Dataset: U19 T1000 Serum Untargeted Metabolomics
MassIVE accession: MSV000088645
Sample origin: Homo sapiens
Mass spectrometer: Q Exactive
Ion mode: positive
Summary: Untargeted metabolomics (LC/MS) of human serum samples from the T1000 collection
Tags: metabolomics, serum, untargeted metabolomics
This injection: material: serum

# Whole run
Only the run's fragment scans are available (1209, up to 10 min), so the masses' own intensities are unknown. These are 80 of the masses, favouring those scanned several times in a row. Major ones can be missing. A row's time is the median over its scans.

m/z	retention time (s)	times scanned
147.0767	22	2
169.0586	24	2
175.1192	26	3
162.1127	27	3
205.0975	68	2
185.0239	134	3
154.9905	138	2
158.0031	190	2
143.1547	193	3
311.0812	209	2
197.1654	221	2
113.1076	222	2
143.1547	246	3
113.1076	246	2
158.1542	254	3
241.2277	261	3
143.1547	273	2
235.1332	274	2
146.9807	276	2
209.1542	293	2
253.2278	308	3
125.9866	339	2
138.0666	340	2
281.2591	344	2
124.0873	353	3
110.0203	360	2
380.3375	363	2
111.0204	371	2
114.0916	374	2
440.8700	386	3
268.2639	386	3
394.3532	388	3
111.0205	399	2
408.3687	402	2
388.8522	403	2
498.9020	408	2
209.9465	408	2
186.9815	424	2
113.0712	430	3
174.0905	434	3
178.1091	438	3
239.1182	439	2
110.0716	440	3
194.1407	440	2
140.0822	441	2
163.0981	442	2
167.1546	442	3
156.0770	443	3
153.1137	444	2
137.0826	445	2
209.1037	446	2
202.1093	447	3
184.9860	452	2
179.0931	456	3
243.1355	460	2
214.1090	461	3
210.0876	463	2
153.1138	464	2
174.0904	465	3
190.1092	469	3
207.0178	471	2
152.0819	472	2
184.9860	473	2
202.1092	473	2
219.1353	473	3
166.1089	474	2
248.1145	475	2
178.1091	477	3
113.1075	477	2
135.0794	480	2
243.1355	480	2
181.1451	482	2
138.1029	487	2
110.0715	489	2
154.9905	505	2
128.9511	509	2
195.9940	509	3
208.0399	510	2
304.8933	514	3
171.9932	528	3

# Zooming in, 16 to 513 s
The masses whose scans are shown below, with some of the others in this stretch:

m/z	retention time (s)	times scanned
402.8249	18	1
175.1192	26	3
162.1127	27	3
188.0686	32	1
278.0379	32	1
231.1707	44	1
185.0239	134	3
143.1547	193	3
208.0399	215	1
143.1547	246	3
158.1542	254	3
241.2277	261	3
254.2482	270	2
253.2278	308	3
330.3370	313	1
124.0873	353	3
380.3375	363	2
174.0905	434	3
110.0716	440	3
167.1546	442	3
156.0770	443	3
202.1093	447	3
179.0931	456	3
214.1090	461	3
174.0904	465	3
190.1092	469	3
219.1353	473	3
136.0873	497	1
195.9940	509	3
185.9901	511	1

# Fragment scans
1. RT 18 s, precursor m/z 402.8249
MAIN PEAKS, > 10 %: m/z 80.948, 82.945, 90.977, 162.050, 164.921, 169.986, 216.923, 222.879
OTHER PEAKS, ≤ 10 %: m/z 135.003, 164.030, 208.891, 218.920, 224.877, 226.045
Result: Reads as inorganic or metal-containing ion.

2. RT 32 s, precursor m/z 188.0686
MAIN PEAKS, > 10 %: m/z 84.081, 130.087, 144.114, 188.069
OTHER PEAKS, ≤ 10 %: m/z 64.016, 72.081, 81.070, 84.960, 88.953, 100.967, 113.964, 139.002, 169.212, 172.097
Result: Composition C9H11NNaO2+; not identified further. Another ion of the same compound would help confirm this.

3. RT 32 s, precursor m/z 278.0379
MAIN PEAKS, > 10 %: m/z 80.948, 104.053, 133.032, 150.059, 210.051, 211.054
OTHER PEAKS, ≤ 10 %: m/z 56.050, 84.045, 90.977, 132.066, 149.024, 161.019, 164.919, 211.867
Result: Low-mass fragments fit 84.045 C4H6NO+.

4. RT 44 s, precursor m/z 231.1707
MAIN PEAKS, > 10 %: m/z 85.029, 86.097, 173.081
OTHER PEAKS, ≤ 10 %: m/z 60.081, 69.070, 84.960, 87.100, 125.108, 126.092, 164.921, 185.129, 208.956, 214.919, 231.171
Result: Ion C11H23N2O3+, likely [M+H]+ of C11H22N2O3; structure open. Likely class: Carboxylic acids and derivatives.
Fragment ions:
- m/z 60.081 C3H10N+
- m/z 69.070 C5H9+
- m/z 85.029 C4H5O2+
- m/z 86.097 C5H12N+
- m/z 125.108 C7H13N2+
- m/z 126.092 C7H12NO+
- m/z 185.129 C9H17N2O2+ loss of C2H6O
- m/z 231.171 precursor
Candidates for C11H22N2O3 [M+H]+, with the chance of each:
- H-Ile-Val-OH, CCC(C)C(N)C(=O)NC(C(=O)O)C(C)C (0.11)
- Leucylvaline, CC(C)CC(N)C(=O)NC(C(=O)O)C(C)C (0.05)
- not listed (0.84)

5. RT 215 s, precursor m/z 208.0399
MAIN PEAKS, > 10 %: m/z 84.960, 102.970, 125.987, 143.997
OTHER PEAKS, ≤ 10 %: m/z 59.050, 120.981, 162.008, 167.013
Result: Reads as calcium adduct ion (CaC7H10N3O2+).

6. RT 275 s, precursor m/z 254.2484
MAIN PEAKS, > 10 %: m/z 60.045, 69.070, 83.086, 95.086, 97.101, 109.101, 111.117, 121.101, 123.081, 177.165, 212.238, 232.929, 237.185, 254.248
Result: Ion C16H32NO+, likely [M+H]+ of C16H31NO; structure open.
Fragment ions:
- m/z 60.045 C2H6NO+
- m/z 69.070 C5H9+
- m/z 83.086 C6H11+
- m/z 95.086 C7H11+
- m/z 97.101 C7H13+
- m/z 109.101 C8H13+
- m/z 111.117 C8H15+
- m/z 121.101 C9H13+
- m/z 123.081 C8H11O+
- m/z 177.165 C13H21+
- m/z 212.238 C14H30N+ loss of C2H2O
- m/z 254.248 precursor
Candidates for C16H31NO [M+H]+, with the chance of each:
- N-[(E)-tetradec-2-enyl]acetamide, CCCCCCCCCCCC=CCNC(C)=O (0.22)
- not listed (0.78)

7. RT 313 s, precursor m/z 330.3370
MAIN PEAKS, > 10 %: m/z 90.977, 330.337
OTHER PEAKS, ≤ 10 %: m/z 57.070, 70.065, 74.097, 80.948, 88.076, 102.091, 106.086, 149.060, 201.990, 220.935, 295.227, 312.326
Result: Composition C20H44NO2+; not identified further.

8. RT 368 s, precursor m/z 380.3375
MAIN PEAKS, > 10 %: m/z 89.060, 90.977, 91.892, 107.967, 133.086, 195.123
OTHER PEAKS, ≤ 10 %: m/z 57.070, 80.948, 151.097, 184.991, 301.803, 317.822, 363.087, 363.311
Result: [M+NH4]+ of C20H42O5; a weak lead is 3,6,9,12-Tetraoxatetracosan-1-ol, CCCCCCCCCCCCOCCOCCOCCOCCO or something close to it. Likely class: Organooxygen compounds.
Fragment ions:
- m/z 57.070 C4H9+
- m/z 151.097 C6H15O4+
- m/z 195.123 C8H19O5+
- m/z 363.311 C20H43O5+ loss of NH3

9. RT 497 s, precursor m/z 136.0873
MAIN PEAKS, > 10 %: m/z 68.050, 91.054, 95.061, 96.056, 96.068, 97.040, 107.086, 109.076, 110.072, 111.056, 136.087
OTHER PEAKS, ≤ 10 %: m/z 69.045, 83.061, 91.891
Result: Tentative composition C7H10N3+.
Fragment ions:
- m/z 68.050 C4H6N+ loss of C3H4N2
- m/z 69.045 C3H5N2+ loss of C4H5N
- m/z 83.061 C4H7N2+ loss of C3H3N
- m/z 95.061 C5H7N2+ loss of C2H3N
- m/z 96.056 C4H6N3+ loss of C3H4
- m/z 109.076 C6H9N2+ loss of HCN
- m/z 110.072 C5H8N3+ loss of C2H2
- m/z 136.087 precursor

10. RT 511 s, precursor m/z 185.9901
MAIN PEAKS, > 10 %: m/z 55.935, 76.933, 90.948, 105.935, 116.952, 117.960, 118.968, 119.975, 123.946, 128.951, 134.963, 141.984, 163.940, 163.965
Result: Reads as inorganic or metal-containing ion.

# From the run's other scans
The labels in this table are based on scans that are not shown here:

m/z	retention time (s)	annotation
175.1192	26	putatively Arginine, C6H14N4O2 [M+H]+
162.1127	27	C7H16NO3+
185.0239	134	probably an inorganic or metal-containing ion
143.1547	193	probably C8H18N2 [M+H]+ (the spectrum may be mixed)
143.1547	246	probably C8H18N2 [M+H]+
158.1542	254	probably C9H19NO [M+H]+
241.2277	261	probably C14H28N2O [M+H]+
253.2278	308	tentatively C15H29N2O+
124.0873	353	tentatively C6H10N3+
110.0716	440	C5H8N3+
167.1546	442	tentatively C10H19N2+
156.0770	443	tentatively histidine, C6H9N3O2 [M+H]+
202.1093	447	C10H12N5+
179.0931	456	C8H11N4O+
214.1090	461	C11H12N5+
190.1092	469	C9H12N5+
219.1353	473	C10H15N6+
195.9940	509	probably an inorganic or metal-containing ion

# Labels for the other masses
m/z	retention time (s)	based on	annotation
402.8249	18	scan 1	probably an inorganic or metal-containing ion
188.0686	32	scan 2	probably C9H11NNaO2+
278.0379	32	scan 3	not assigned
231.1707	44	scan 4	probably C11H22N2O3 [M+H]+
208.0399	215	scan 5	probably a calcium adduct ion
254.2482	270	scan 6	probably C16H31NO [M+H]+
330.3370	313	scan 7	probably C20H44NO2+
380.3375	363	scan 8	tentatively 3,6,9,12-Tetraoxatetracosan-1-ol or an isomer, C20H42O5 [M+NH4]+, usually a lab contaminant
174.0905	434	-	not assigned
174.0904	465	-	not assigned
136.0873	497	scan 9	tentatively C7H10N3+
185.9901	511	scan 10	probably an inorganic or metal-containing ion